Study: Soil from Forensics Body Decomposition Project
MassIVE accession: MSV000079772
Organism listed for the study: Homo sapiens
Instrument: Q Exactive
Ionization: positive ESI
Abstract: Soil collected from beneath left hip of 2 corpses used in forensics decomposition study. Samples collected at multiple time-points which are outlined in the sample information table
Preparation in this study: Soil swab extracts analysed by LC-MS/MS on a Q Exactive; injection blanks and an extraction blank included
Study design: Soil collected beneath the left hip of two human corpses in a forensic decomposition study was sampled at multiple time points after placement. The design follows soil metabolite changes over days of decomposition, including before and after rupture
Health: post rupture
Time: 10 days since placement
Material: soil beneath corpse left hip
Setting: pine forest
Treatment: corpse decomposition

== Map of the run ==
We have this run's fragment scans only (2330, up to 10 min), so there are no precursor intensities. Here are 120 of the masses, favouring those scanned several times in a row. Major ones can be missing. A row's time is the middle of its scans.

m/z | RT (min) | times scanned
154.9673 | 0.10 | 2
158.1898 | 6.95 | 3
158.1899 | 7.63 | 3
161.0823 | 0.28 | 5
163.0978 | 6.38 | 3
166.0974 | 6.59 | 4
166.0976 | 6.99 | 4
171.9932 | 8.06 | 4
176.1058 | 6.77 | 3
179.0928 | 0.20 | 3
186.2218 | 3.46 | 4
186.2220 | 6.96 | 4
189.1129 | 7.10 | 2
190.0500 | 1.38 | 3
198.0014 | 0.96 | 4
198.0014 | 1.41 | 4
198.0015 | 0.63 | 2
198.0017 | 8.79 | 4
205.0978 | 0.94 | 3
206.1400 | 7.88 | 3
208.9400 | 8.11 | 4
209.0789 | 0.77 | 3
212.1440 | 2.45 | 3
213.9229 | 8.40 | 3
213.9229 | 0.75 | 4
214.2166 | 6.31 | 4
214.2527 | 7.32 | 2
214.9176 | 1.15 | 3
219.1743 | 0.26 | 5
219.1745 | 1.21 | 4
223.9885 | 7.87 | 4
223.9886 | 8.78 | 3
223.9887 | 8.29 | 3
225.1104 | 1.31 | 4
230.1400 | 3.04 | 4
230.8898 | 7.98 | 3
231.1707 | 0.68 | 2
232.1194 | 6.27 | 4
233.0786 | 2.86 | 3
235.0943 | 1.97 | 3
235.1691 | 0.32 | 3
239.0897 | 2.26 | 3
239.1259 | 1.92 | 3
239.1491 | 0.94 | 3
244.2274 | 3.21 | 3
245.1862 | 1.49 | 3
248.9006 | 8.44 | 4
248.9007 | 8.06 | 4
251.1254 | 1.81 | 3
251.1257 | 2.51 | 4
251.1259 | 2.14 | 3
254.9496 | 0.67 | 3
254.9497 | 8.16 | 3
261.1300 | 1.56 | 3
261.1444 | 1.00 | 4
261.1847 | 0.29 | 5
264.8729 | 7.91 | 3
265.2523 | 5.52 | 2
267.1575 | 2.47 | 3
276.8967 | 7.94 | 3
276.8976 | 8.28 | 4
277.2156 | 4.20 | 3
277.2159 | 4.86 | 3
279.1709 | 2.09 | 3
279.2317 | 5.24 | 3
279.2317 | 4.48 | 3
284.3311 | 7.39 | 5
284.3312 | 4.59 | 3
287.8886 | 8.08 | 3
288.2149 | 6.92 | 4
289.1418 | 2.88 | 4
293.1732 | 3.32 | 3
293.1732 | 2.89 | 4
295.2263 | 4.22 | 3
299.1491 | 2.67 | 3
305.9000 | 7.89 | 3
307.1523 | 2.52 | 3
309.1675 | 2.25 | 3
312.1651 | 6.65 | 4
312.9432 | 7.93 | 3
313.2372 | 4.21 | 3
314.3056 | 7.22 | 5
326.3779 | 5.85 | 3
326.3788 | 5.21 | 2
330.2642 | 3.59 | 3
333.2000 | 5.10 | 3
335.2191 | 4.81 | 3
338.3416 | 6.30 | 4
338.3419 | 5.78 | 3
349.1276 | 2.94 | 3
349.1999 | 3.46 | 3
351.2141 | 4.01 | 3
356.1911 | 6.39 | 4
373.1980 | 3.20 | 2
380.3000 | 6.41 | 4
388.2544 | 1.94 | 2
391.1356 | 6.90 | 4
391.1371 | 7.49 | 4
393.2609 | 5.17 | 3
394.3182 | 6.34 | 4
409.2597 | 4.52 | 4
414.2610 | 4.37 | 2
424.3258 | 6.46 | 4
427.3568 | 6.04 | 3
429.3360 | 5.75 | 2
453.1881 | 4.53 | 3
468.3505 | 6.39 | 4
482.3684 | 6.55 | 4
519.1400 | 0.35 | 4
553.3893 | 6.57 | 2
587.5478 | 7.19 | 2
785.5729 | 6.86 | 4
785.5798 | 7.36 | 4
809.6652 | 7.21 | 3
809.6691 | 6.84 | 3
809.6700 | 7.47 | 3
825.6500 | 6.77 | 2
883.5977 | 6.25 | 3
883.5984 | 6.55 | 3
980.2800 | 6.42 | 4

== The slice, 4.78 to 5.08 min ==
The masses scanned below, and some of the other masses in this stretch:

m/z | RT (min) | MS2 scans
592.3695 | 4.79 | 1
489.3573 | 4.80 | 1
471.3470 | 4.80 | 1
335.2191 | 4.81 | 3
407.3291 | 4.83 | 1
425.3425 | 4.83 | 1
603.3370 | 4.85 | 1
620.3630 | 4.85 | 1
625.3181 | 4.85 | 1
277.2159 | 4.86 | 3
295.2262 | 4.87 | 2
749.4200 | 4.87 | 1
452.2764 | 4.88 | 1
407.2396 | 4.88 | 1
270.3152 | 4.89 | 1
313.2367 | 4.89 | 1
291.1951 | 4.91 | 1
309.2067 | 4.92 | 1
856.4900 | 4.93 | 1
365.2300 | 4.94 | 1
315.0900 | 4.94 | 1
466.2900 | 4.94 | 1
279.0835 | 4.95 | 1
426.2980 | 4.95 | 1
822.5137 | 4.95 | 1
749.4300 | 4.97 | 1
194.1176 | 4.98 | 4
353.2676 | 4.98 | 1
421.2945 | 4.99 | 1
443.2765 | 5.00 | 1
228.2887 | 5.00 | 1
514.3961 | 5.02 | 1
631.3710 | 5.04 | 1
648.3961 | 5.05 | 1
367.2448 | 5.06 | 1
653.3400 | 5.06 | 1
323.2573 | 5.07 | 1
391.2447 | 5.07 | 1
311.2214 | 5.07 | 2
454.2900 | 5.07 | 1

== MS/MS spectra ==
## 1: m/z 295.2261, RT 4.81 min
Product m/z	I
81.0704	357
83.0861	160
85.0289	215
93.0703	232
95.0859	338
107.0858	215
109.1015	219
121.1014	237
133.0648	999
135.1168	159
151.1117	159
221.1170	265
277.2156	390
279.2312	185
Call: Ion formula C18H31O3+; adduct and structure open. (p = 1.00).
Assigned peaks:
277.2156 = C18H29O2+
151.1117 = C10H15O+
135.1168 = C10H15+
133.0648 = C9H9O+
121.1014 = C9H13+
109.1015 = C8H13+
107.0858 = C8H11+
95.0859 = C7H11+
93.0703 = C7H9+
85.0289 = C4H5O2+
83.0861 = C6H11+
81.0704 = C6H9+

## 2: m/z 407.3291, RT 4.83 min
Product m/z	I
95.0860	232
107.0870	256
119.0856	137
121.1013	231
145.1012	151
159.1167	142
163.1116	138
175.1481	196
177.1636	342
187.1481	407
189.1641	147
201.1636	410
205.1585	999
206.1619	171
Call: Ion formula C29H43O+; adduct and structure open. (p = 0.97).
Assigned peaks:
205.1585 = C14H21O+
201.1636 = C15H21+
189.1641 = C14H21+
187.1481 = C14H19+
177.1636 = C13H21+
175.1481 = C13H19+
163.1116 = C11H15O+
159.1167 = C12H15+
145.1012 = C11H13+
121.1013 = C9H13+
119.0856 = C9H11+
95.0860 = C7H11+

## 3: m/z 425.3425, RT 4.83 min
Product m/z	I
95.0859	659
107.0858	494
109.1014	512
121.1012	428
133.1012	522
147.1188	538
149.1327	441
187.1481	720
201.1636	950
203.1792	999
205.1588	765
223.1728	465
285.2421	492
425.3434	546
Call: Ion formula C29H45O2+; adduct and structure open. (p = 1.00).
Assigned peaks:
425.3434 = C29H45O2+ precursor
205.1588 = C14H21O+
203.1792 = C15H23+
201.1636 = C15H21+
187.1481 = C14H19+
149.1327 = C11H17+
133.1012 = C10H13+
121.1012 = C9H13+
109.1014 = C8H13+
107.0858 = C8H11+
95.0859 = C7H11+

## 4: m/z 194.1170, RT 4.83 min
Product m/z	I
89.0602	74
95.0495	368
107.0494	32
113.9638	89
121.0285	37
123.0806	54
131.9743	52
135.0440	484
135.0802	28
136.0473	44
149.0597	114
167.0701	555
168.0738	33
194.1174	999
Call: Ion formula C11H16NO2+; adduct and structure open. (p = 0.92).
Assigned peaks:
194.1174 = C11H16NO2+ precursor
149.0597 = C9H9O2+
135.0802 = C9H11O+
135.0440 = C8H7O2+
123.0806 = C8H11O+
121.0285 = C7H5O2+
107.0494 = C7H7O+
95.0495 = C6H7O+

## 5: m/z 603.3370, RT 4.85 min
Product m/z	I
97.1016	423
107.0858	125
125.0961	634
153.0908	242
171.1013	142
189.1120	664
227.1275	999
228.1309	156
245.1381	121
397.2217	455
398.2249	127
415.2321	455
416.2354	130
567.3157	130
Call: Best ion formula, uncertain: C30H51O12+.
Assigned peaks:
567.3157 = C30H47O10+
415.2321 = C21H35O8+
397.2217 = C21H33O7+
245.1381 = C12H21O5+
227.1275 = C12H19O4+
189.1120 = C9H17O4+
171.1013 = C9H15O3+
153.0908 = C9H13O2+
125.0961 = C8H13O+
107.0858 = C8H11+
97.1016 = C7H13+

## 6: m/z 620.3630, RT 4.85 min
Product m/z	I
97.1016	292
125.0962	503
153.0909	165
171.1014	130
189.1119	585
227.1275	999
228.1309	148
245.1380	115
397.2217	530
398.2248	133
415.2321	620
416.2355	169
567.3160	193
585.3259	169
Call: Best ion formula, uncertain: C30H54NO12+.
Assigned peaks:
585.3259 = C30H49O11+
567.3160 = C30H47O10+
415.2321 = C21H35O8+
397.2217 = C21H33O7+
245.1380 = C12H21O5+
227.1275 = C12H19O4+
189.1119 = C9H17O4+
171.1014 = C9H15O3+
153.0909 = C9H13O2+
125.0962 = C8H13O+
97.1016 = C7H13+

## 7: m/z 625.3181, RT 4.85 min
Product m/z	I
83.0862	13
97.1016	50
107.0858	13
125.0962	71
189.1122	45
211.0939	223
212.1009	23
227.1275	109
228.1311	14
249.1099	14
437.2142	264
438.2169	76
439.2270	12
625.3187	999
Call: Best ion formula, uncertain: C30H50NaO12+.
Assigned peaks:
625.3187 = C30H50NaO12+ precursor
437.2142 = C21H34NaO8+
249.1099 = C12H18NaO4+
227.1275 = C12H19O4+
211.0939 = C9H16NaO4+
189.1122 = C9H17O4+
125.0962 = C8H13O+
107.0858 = C8H11+
97.1016 = C7H13+
83.0862 = C6H11+

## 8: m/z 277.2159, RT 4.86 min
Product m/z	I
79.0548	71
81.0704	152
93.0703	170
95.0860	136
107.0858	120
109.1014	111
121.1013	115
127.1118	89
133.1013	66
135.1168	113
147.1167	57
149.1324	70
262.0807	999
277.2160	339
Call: Ion formula C18H29O2+; adduct and structure open.

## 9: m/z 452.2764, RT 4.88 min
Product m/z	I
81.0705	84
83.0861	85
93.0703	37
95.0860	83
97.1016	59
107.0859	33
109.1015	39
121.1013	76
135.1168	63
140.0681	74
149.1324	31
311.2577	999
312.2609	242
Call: Level 3: LPE 16:1 | C21H42NO7P | [M+H]+. The chain is known only by its carbons and double bonds.
Assigned peaks:
311.2577 = C19H35O3+
135.1168 = C10H15+
121.1013 = C9H13+
97.1016 = C7H13+
95.0860 = C7H11+
83.0861 = C6H11+
81.0705 = C6H9+

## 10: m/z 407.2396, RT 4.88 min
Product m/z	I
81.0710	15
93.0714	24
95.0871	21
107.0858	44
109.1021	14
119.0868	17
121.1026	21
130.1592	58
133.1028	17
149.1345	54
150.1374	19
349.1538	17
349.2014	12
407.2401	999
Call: Low-mass fragments fit 130.1592 C8H20N+, 119.0868 C9H11+, 109.1021 C8H13+, 107.0858 C8H11+, 81.0710 C6H9+. No formula scored well. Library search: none.

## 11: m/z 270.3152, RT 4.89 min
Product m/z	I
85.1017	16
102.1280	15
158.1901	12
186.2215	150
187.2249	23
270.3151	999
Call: Ion formula C18H40N+; adduct and structure open. (p = 1.00). Likely class: Organonitrogen compounds.
Assigned peaks:
270.3151 = C18H40N+ precursor
186.2215 = C12H28N+
158.1901 = C10H24N+
102.1280 = C6H16N+
85.1017 = C6H13+

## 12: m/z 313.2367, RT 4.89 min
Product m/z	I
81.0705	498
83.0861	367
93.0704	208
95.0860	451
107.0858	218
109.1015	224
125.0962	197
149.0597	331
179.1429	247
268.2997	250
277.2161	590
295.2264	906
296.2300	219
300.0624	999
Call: Likely formula C18H32O4 ([M+H]+, ion C18H33O4+). (p = 0.85).
Assigned peaks:
295.2264 = C18H31O3+
277.2161 = C18H29O2+
179.1429 = C12H19O+
149.0597 = C9H9O2+
125.0962 = C8H13O+
109.1015 = C8H13+
107.0858 = C8H11+
95.0860 = C7H11+
93.0704 = C7H9+
83.0861 = C6H11+
81.0705 = C6H9+

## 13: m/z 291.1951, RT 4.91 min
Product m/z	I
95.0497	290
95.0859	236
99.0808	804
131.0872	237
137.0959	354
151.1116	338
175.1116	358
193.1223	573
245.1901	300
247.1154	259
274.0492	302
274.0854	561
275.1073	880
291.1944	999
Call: Ion formula C18H27O3+; adduct and structure open. (p = 1.00).
Assigned peaks:
291.1944 = C18H27O3+ precursor
245.1901 = C17H25O+
193.1223 = C12H17O2+
175.1116 = C12H15O+
151.1116 = C10H15O+
137.0959 = C9H13O+
99.0808 = C6H11O+
95.0859 = C7H11+
95.0497 = C6H7O+

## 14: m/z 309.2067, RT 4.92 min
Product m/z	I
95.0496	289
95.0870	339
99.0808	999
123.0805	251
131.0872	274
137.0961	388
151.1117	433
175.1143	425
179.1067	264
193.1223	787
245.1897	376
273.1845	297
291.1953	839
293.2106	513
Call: Ion formula C18H29O4+; adduct and structure open. (p = 0.99).
Assigned peaks:
291.1953 = C18H27O3+
273.1845 = C18H25O2+
245.1897 = C17H25O+
193.1223 = C12H17O2+
179.1067 = C11H15O2+
151.1117 = C10H15O+
137.0961 = C9H13O+
123.0805 = C8H11O+
99.0808 = C6H11O+
95.0496 = C6H7O+

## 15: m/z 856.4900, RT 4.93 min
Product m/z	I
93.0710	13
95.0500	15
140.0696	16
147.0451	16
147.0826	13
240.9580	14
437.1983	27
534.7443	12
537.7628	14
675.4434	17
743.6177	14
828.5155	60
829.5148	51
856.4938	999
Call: Low-mass fragments fit 95.0500 C6H7O+, 93.0710 C7H9+. No formula scored well. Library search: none.

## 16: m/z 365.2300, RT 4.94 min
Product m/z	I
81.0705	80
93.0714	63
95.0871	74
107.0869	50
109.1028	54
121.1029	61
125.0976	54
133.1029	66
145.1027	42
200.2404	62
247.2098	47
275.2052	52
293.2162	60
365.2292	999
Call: Ion formula C19H34NaO5+; adduct and structure open. Another ion of the same compound would help confirm this.

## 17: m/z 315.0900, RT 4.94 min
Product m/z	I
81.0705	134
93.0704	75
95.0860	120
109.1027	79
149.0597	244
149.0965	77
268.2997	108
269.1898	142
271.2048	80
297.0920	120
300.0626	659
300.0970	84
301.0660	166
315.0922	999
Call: Low-mass fragments fit 95.0860 C7H11+, 93.0704 C7H9+, 81.0705 C6H9+. No formula scored well. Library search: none.

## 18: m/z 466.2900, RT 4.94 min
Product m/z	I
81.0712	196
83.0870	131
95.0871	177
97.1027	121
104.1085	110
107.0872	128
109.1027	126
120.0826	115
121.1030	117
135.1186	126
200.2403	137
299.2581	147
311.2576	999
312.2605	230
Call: Best ion formula, uncertain: C22H45NO7P+. A better scan would help confirm this.

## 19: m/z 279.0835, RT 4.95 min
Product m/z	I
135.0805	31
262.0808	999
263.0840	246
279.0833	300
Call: Likely formula C12H16O6 ([M+Na]+, ion C12H16NaO6+). (p = 0.76).
Assigned peaks:
279.0833 = C12H16NaO6+ precursor
262.0808 = C12H15NaO5+•

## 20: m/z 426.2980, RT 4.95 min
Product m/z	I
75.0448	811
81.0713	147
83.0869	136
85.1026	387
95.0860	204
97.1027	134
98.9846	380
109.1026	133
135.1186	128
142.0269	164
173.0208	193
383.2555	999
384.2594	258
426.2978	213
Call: A weak lead: LPE O-15:0, C20H44NO6P, [M+H]+. (p = 0.62).
Assigned peaks:
426.2978 = C20H45NO6P+ precursor
383.2555 = C18H40O6P+
173.0208 = C3H10O6P+
142.0269 = C2H9NO4P+
98.9846 = H4O4P+
95.0860 = C7H11+
75.0448 = C3H7O2+

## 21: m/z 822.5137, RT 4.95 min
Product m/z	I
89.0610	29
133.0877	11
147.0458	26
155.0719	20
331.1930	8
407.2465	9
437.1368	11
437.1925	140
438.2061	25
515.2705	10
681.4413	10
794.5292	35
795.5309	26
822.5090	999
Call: Best ion formula, uncertain: C42H69N7NaO8+. Another ion of the same compound would help confirm this. (p = 0.60).
Assigned peaks:
822.5090 = C42H69N7NaO8+ precursor
155.0719 = C9H10NNa+•

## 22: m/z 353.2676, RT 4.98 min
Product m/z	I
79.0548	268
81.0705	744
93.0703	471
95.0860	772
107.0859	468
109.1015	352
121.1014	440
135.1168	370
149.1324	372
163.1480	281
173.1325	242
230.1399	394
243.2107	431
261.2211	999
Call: A weak lead: MG 18:3, C21H36O4, [M+H]+. (p = 0.56).
Assigned peaks:
261.2211 = C18H29O+
243.2107 = C18H27+
173.1325 = C13H17+
163.1480 = C12H19+
149.1324 = C11H17+
135.1168 = C10H15+
121.1014 = C9H13+
109.1015 = C8H13+
107.0859 = C8H11+
95.0860 = C7H11+
93.0703 = C7H9+
81.0705 = C6H9+
79.0548 = C6H7+

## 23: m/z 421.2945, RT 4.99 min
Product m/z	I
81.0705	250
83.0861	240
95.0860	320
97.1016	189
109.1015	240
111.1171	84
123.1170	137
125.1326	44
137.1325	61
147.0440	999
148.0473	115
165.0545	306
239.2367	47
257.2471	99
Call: [M+H]+ of C25H40O5; a weak lead is O=C(C=Cc1ccc(O)cc1)OC(CCCCCCO)CCCCCCCCCO or something close to it. (p = 0.51).
Structure candidates for C25H40O5 [M+H]+, most likely first:
0.32 O=C(C=Cc1ccc(O)cc1)OC(CCCCCCO)CCCCCCCCCO
0.68 none of these
Assigned peaks:
257.2471 = C16H33O2+
239.2367 = C16H31O+
165.0545 = C9H9O3+
147.0440 = C9H7O2+
137.1325 = C10H17+
125.1326 = C9H17+
123.1170 = C9H15+
111.1171 = C8H15+
109.1015 = C8H13+
97.1016 = C7H13+
95.0860 = C7H11+
83.0861 = C6H11+
81.0705 = C6H9+

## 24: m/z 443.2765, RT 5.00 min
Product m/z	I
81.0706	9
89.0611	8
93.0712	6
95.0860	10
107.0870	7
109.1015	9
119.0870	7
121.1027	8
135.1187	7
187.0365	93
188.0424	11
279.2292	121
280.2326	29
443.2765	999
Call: Elutes with scan 23, and together they fit one molecule, C25H40O5, as [M+H]+ there and [M+Na]+ here. The ion is then C25H40NaO5+.
Assigned peaks:
443.2765 = C25H40NaO5+ precursor
279.2292 = C16H32NaO2+
187.0365 = C9H8NaO3+
109.1015 = C8H13+
95.0860 = C7H11+
81.0706 = C6H9+

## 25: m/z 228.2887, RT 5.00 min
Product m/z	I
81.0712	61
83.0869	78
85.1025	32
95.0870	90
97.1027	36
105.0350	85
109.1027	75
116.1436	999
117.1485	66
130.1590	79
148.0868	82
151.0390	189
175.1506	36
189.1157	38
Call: No formula scored well. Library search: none.

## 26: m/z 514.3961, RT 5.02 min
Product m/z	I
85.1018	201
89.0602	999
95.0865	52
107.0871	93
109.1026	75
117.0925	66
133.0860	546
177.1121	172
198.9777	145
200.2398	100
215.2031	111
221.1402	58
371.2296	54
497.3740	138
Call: [M+NH4]+ of C25H52O9; best candidate, uncertain: CCCCCCCCCOCCOCCOCCOCCOCCOCCOCCOCCO. (p = 0.61). Likely class: Organooxygen compounds.
Structure candidates for C25H52O9 [M+NH4]+, most likely first:
0.61 CCCCCCCCCOCCOCCOCCOCCOCCOCCOCCOCCO
0.39 none of these
Assigned peaks:
371.2296 = C16H35O9+
221.1402 = C10H21O5+
177.1121 = C8H17O4+
133.0860 = C6H13O3+
95.0865 = C7H11+
89.0602 = C4H9O2+
85.1018 = C6H13+

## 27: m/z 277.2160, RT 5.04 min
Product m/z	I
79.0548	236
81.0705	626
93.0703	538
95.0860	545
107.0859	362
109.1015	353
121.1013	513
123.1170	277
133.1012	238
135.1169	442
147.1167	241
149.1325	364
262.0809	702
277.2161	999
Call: Comes out with scan 12, and together they fit one molecule, C18H32O4, as [M+H]+ there and [M+H-2H2O]+ here. That would make the ion C18H29O2+.
Assigned peaks:
277.2161 = C18H29O2+ precursor
149.1325 = C11H17+
147.1167 = C11H15+
135.1169 = C10H15+
133.1012 = C10H13+
123.1170 = C9H15+
121.1013 = C9H13+
109.1015 = C8H13+
107.0859 = C8H11+
95.0860 = C7H11+
93.0703 = C7H9+
81.0705 = C6H9+
79.0548 = C6H7+

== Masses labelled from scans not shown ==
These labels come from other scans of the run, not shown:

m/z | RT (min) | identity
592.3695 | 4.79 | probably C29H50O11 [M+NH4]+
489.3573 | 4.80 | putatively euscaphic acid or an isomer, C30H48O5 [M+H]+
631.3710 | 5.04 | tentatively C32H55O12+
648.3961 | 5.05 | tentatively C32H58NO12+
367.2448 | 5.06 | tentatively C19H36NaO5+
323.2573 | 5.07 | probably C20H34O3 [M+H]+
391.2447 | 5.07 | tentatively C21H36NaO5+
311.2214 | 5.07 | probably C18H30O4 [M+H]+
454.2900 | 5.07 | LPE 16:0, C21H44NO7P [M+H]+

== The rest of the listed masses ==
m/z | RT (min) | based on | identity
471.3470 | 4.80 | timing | probably [M+H-H2O]+ of the molecule that gives 489.3573 (putatively euscaphic acid or an isomer)
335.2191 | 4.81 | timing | probably [M+Na]+ of the molecule that gives 313.2367 (C18H32O4)
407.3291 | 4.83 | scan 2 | C29H43O+
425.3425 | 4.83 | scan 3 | C29H45O2+
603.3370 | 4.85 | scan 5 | tentatively C30H51O12+
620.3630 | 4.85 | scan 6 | tentatively C30H54NO12+
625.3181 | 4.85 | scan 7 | tentatively C30H50NaO12+
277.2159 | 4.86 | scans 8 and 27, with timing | probably [M+H-2H2O]+ of the molecule that gives 313.2367 (C18H32O4)
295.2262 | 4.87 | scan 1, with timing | probably [M+H-H2O]+ of the molecule that gives 313.2367 (C18H32O4)
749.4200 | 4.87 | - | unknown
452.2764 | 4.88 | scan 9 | LPE 16:1, C21H42NO7P [M+H]+
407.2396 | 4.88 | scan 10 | unknown
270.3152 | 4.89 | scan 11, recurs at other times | C18H40N+ (perhaps background, or a peak's tail)
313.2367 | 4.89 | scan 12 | probably C18H32O4 [M+H]+
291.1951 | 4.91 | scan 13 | C18H27O3+
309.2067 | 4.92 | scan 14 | C18H29O4+
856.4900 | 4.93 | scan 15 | unknown
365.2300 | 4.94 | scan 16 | probably C19H34NaO5+
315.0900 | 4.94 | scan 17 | unknown
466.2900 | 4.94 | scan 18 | tentatively C22H45NO7P+
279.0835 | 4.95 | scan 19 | probably C12H16O6 [M+Na]+
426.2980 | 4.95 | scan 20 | tentatively LPE O-15:0, C20H44NO6P [M+H]+
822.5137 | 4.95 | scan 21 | tentatively C42H69N7NaO8+
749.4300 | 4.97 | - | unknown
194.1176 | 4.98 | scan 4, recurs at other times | C11H16NO2+ (perhaps background, or a peak's tail)
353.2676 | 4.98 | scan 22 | tentatively MG 18:3, C21H36O4 [M+H]+
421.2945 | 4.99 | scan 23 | tentatively O=C(C=Cc1ccc(O)cc1)OC(CCCCCCO)CCCCCCCCCO or an isomer, C25H40O5 [M+H]+
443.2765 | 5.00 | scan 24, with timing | probably [M+Na]+ of the molecule that gives 421.2945 (tentatively O=C(C=Cc1ccc(O)cc1)OC(CCCCCCO)CCCCCCCCCO or an isomer)
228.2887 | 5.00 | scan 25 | unknown
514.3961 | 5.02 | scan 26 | tentatively CCCCCCCCCOCCOCCOCCOCCOCCOCCOCCOCCO, C25H52O9 [M+NH4]+, usually a lab contaminant
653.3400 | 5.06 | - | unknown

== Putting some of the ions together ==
- At 4.80 min, 2 masses probably come from one molecule, putatively euscaphic acid or an isomer (C30H48O5): 489.3573 [M+H]+ and 471.3470 [M+H-H2O]+.
- At 4.89 min, 4 masses probably come from one molecule, C18H32O4: 313.2367 [M+H]+, 335.2191 [M+Na]+, 295.2262 [M+H-H2O]+ and 277.2159 [M+H-2H2O]+.
- At 4.99 min, 2 masses probably come from one molecule, tentatively O=C(C=Cc1ccc(O)cc1)OC(CCCCCCO)CCCCCCCCCO or an isomer (C25H40O5): 421.2945 [M+H]+ and 443.2765 [M+Na]+.